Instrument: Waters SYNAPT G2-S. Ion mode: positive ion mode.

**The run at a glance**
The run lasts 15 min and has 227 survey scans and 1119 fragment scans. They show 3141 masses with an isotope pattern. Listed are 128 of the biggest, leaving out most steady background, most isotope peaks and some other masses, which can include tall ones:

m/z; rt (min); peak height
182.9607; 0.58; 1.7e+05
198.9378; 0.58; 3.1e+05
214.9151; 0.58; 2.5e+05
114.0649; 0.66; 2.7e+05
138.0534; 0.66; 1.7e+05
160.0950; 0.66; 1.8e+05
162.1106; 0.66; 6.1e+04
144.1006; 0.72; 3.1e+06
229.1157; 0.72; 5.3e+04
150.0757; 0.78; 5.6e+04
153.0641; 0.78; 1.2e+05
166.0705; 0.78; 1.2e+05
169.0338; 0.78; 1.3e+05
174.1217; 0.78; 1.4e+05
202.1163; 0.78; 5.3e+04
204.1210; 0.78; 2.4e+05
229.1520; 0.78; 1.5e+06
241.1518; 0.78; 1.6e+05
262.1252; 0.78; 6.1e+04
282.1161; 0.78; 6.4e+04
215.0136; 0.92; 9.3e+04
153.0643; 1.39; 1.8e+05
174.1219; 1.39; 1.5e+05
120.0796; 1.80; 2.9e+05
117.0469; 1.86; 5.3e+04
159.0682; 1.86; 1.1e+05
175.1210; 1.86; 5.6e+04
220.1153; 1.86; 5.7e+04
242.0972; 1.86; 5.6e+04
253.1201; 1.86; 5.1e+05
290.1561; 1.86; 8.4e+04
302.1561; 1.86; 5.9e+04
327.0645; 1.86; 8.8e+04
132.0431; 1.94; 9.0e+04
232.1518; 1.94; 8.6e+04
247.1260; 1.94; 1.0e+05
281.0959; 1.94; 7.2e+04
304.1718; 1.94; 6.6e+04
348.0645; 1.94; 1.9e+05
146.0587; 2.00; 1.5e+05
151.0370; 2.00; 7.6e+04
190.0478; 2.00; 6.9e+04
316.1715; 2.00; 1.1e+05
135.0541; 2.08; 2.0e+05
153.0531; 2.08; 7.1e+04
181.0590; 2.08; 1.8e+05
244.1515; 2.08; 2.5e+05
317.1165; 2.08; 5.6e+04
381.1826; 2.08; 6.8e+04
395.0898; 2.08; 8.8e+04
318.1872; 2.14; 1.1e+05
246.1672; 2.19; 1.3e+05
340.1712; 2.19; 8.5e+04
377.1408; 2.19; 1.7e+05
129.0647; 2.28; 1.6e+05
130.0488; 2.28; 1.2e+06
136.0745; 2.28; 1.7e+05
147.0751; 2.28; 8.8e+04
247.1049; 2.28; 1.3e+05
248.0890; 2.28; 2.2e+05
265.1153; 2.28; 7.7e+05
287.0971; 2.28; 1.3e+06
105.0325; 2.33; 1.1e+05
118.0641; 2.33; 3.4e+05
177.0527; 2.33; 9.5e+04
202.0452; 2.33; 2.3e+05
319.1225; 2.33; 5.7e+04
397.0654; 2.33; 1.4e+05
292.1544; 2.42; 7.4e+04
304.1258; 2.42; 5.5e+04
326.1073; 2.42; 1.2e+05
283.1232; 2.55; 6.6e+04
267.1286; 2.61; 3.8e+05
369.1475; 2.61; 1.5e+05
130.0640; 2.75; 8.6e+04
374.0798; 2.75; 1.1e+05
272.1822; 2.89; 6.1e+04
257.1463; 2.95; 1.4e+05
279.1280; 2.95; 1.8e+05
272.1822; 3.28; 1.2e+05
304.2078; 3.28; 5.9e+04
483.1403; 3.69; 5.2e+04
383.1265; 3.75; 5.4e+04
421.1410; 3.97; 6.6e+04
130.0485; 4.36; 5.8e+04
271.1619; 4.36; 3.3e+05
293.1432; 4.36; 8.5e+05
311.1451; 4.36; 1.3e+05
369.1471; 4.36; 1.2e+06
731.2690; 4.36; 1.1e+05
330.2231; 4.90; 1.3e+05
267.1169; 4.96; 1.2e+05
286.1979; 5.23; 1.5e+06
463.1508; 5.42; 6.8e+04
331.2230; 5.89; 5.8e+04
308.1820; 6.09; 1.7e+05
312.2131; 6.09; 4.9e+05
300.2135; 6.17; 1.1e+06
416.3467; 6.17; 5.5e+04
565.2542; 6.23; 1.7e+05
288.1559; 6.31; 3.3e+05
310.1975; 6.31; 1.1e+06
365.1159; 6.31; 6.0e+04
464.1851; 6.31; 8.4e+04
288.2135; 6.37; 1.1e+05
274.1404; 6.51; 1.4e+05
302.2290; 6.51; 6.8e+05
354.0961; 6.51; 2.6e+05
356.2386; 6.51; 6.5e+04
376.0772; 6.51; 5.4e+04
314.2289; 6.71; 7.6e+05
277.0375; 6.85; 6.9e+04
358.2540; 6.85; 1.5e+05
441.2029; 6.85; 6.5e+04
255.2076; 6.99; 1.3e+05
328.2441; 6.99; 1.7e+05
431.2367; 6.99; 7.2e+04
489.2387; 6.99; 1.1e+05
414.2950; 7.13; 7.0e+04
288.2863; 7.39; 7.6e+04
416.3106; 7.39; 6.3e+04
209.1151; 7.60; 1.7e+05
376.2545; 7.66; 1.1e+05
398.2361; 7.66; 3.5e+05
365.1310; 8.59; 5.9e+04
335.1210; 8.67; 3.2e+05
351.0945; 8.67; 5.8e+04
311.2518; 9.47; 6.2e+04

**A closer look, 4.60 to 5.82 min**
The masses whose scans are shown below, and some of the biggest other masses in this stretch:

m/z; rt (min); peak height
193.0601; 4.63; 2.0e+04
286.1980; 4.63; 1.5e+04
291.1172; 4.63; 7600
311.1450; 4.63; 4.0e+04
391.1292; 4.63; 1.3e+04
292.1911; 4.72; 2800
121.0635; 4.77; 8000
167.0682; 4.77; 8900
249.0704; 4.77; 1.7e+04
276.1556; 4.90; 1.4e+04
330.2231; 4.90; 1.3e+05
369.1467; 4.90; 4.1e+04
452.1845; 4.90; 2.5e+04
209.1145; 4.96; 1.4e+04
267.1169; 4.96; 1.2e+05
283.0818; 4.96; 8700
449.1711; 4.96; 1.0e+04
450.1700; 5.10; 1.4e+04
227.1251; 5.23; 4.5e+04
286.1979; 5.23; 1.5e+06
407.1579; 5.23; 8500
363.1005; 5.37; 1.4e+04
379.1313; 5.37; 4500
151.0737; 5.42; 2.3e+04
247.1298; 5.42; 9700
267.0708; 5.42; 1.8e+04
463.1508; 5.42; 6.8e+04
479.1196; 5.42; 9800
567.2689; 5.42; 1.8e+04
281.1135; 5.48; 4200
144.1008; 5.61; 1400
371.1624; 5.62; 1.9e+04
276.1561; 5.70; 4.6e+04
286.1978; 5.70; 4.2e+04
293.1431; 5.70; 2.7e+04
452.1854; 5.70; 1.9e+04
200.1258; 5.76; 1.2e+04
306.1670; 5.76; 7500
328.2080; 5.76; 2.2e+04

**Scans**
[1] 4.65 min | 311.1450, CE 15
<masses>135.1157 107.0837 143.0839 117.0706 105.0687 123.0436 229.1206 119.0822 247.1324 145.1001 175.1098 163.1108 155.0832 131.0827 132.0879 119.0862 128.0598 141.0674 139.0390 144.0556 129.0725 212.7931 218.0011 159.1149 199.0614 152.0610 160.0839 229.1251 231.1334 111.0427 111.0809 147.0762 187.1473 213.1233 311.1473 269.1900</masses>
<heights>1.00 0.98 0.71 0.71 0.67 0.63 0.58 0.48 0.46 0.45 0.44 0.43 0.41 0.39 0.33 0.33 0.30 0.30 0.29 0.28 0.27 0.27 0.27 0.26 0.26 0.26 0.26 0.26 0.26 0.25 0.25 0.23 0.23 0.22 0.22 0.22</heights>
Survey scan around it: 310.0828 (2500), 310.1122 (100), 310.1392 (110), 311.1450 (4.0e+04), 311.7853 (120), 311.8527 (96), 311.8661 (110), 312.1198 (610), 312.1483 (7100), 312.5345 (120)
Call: Losses from the precursor: C6H12O6 to 131.0827. Low-mass fragments fit 119.0862 C9H11+, 117.0706 C9H9+. Tentative formulas, best first: C14H24NaO6+ 0.08. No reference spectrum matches.

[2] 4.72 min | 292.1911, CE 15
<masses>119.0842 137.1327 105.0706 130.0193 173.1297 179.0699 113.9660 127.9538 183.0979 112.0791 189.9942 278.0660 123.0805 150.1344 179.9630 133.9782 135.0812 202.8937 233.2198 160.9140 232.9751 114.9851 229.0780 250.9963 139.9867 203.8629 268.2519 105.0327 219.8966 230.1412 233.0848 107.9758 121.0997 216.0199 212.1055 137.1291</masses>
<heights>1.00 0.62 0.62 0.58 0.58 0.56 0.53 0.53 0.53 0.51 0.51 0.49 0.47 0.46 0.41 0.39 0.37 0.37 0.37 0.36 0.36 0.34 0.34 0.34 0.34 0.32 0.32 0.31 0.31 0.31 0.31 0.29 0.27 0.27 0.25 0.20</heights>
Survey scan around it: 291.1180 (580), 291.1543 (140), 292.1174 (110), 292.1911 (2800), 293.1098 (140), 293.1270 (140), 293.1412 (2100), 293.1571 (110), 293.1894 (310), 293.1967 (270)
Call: Tentative composition C17H26NO3+. Much of the strong signal is not assigned to this ion.

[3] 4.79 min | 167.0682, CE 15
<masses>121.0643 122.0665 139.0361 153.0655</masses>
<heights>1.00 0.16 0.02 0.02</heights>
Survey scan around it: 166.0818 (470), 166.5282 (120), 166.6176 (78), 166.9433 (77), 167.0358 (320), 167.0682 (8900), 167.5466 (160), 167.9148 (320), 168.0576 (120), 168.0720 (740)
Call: Ion C9H11O3+, likely [M+H]+ of C9H10O3; structure open. Confidence 0.98.
Assigned peaks: 121.0643: C8H9O+ (CH2O2 lost)
Chance of each structure for C9H10O3 [M+H]+: 0.06 3-Methoxyphenylacetic acid, COc1cccc(CC(=O)O)c1; 0.06 2-(4-hydroxyphenyl)propionic acid, CC(C(=O)O)c1ccc(O)cc1; 0.88 something else

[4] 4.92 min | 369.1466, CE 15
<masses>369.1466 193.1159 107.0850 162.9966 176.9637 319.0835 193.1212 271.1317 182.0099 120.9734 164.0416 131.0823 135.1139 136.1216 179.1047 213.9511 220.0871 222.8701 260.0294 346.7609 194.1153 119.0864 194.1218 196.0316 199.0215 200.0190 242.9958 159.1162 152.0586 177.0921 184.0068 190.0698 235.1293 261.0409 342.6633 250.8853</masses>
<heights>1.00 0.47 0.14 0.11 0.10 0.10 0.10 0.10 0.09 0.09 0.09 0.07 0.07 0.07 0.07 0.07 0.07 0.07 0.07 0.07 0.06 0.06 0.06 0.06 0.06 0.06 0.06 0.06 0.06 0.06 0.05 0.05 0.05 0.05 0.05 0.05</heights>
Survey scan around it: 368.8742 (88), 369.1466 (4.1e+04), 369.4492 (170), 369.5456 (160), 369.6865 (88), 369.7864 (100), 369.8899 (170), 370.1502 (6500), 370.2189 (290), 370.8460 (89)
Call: Losses from the precursor: C6H8O6 to 193.1159. Low-mass fragments fit 119.0864 C9H11+. No formula scored well. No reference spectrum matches.

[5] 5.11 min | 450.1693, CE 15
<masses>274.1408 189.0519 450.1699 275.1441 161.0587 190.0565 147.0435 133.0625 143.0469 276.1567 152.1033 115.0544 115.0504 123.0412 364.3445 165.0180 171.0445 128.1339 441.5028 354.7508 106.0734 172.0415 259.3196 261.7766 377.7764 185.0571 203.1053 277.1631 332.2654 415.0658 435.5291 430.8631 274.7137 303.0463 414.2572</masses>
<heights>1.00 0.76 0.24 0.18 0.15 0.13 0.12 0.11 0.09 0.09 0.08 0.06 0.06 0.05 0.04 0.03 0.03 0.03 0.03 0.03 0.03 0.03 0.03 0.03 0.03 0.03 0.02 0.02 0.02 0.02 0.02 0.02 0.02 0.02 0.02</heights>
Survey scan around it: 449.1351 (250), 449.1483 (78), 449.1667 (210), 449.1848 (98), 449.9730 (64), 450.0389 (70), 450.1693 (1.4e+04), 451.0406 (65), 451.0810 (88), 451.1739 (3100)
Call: Low-mass fragments fit 115.0544 C9H7+. Tentative formulas, best first: C21H28N3O6S+ 0.30. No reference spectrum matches.

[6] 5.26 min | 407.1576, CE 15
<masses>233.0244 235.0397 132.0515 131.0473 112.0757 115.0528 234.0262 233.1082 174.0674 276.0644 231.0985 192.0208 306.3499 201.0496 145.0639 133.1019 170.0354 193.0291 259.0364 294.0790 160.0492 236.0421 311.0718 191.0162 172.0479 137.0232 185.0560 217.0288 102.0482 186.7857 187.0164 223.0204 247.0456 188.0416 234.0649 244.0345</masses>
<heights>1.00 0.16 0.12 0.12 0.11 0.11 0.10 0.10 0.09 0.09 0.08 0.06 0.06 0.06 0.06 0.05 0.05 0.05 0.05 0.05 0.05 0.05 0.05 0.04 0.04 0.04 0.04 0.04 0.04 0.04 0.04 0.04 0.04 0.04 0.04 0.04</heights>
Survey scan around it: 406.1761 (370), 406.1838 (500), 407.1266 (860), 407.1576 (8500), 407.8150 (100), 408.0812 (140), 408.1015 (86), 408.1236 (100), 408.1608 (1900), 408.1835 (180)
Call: Low-mass fragments fit 133.1019 C10H13+. No formula scored well. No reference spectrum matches.

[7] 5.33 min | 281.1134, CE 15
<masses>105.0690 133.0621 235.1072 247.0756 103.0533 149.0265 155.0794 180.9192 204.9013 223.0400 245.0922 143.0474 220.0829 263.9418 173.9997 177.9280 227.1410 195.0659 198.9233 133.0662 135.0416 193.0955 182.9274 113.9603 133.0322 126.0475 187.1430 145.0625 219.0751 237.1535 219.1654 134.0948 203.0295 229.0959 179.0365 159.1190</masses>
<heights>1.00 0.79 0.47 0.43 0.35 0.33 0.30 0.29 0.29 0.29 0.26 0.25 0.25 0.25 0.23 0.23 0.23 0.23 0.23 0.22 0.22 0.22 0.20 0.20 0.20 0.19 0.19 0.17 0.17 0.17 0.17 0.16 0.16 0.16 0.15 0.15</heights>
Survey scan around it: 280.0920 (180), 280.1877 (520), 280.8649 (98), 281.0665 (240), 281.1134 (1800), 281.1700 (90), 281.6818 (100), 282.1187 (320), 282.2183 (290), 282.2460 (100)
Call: Tentative composition C13H17N2O5+. The call may need more than this one scan.

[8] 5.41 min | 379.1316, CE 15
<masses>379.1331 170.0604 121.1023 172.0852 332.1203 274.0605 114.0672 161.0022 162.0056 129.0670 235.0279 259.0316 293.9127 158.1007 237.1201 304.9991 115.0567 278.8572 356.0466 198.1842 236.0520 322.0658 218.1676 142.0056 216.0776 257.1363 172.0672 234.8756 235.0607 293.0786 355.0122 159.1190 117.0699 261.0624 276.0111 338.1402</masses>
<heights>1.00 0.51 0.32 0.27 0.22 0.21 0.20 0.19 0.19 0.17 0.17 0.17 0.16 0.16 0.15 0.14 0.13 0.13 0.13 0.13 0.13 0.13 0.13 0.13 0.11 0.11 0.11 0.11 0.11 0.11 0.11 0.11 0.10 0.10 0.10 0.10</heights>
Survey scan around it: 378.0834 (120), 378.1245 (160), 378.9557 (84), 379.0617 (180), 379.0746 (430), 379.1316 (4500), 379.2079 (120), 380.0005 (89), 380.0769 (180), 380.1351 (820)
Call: Low-mass fragments fit 121.1023 C9H13+, 117.0699 C9H9+. Tentative formulas, best first: C18H23N2O5S+ 0.20. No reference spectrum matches.

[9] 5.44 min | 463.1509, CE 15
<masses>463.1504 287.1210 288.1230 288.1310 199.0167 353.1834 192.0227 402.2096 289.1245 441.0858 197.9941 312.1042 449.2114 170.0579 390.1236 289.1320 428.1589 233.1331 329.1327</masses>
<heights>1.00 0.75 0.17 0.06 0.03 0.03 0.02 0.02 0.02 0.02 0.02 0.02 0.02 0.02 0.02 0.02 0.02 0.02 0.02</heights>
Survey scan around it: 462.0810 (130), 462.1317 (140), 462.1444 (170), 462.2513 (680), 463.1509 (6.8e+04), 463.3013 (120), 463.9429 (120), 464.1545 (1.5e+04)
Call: Losses from the precursor: C6H8O6 to 287.1210. Tentative formulas, best first: C22H27N2O7S+ 0.18. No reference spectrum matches.

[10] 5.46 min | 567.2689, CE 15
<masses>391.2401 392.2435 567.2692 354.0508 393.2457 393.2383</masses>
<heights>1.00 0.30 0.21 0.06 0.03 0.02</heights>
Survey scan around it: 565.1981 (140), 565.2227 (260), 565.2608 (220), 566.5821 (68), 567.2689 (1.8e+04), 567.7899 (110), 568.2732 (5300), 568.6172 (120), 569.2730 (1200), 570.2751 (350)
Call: Losses from the precursor: C6H8O6 to 391.2401. Tentative formulas, best first: C31H39N2O8+ 0.10. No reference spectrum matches.

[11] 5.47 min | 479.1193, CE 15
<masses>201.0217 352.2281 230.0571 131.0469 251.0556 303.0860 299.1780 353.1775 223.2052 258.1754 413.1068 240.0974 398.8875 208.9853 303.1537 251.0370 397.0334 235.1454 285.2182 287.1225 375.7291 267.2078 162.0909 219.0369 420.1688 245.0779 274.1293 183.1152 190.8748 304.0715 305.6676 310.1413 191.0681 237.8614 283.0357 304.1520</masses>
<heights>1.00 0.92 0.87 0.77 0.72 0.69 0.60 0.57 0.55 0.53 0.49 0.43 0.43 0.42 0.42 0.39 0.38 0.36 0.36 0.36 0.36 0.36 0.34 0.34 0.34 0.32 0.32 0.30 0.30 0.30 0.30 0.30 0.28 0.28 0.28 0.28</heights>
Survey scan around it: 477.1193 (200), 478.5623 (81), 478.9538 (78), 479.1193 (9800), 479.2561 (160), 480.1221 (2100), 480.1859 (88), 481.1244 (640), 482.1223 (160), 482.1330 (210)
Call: Tentative composition C22H23O12+. Another ion of the same compound would help confirm this. Much of the strong signal is not assigned to this ion.

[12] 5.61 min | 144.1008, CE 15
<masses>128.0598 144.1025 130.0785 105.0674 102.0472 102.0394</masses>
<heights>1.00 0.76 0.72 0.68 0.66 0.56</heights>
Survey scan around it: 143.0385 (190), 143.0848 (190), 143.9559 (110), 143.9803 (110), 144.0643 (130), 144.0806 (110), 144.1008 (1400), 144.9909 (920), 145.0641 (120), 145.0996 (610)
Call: Ion formula C7H14NO2+; adduct and structure open. This scan alone may not settle the call. Much of the strong signal is not assigned to this ion. The spectrum may be mixed.

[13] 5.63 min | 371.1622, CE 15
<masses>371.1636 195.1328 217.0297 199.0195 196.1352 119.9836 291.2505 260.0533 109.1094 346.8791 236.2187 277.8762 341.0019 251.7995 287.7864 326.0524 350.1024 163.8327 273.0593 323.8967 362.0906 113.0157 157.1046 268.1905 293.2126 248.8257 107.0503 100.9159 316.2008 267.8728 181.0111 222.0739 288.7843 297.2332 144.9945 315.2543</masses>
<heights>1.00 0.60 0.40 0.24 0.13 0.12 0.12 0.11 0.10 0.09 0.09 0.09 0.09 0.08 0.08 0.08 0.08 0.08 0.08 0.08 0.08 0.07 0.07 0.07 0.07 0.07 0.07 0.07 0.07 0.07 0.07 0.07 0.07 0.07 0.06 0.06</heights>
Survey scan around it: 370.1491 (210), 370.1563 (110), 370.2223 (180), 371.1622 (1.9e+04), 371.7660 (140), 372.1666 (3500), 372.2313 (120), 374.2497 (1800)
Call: Losses from the precursor: C6H8O6 to 195.1328. Low-mass fragments fit 107.0503 C7H7O+. No formula scored well. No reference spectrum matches.

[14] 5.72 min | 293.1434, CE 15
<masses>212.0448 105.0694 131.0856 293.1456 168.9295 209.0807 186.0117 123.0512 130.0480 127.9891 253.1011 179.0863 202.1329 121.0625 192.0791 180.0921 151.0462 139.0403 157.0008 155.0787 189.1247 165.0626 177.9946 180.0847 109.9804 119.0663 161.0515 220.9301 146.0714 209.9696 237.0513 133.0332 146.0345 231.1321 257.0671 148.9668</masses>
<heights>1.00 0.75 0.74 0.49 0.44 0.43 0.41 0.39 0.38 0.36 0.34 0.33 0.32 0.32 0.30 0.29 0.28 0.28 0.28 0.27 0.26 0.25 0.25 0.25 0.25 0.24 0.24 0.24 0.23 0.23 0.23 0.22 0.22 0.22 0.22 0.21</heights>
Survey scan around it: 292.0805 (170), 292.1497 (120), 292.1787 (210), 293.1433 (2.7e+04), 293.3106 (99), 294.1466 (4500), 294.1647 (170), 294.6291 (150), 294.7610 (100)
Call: Low-mass fragments fit 131.0856 C10H11+. No formula scored well. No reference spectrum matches.

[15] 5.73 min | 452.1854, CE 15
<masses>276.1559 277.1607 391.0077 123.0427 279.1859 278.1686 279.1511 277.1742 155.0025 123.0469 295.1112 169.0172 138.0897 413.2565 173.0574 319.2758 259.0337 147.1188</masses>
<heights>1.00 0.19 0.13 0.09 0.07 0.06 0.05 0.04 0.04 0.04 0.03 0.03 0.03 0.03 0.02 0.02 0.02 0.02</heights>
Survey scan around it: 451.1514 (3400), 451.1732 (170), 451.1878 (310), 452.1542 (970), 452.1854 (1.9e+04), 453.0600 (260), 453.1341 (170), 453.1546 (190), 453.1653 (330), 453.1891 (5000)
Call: Losses from the precursor: C6H8O6 to 276.1559. Tentative formulas, best first: C21H30N3O6S+ 0.19. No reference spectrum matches.

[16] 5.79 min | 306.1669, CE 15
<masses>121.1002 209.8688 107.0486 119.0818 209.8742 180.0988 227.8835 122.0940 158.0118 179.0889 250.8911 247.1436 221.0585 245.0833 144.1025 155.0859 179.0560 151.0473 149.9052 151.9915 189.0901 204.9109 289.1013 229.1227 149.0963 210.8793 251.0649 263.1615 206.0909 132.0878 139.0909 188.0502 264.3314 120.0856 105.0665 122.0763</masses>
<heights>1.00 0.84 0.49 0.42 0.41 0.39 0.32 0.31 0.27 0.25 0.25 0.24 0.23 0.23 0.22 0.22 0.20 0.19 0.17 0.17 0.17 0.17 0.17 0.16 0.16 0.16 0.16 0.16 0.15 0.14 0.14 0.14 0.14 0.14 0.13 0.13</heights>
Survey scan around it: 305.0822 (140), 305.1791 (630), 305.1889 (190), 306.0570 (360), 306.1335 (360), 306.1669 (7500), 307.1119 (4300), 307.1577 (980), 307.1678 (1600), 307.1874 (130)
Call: Tentative composition C17H24NO4+. This scan alone may not settle the call. Much of the strong signal is not assigned to this ion.

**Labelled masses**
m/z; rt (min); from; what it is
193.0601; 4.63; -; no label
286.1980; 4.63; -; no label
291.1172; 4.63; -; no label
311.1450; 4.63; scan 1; no label
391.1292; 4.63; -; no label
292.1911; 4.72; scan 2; tentatively C17H26NO3+ (the spectrum may be mixed)
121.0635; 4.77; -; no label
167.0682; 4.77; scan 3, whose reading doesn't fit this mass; no label
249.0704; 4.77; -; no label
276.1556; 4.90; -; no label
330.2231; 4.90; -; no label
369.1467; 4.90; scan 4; no label
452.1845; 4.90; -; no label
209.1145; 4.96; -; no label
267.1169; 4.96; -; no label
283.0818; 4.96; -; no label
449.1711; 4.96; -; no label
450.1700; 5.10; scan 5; no label
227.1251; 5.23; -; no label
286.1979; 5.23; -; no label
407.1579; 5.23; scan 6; no label
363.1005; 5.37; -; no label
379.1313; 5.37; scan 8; no label
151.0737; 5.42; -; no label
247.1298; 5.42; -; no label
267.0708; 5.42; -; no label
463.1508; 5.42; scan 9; no label
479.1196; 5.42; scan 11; tentatively C22H23O12+ (the spectrum may be mixed)
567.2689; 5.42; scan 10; no label
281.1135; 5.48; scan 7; tentatively C13H17N2O5+
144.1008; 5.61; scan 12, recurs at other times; probably C7H14NO2+ (the spectrum may be mixed) (perhaps background, or a peak's tail)
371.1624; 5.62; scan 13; no label
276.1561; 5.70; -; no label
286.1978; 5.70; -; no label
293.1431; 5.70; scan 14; no label
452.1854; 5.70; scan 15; no label
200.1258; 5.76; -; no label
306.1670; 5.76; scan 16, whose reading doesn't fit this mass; no label
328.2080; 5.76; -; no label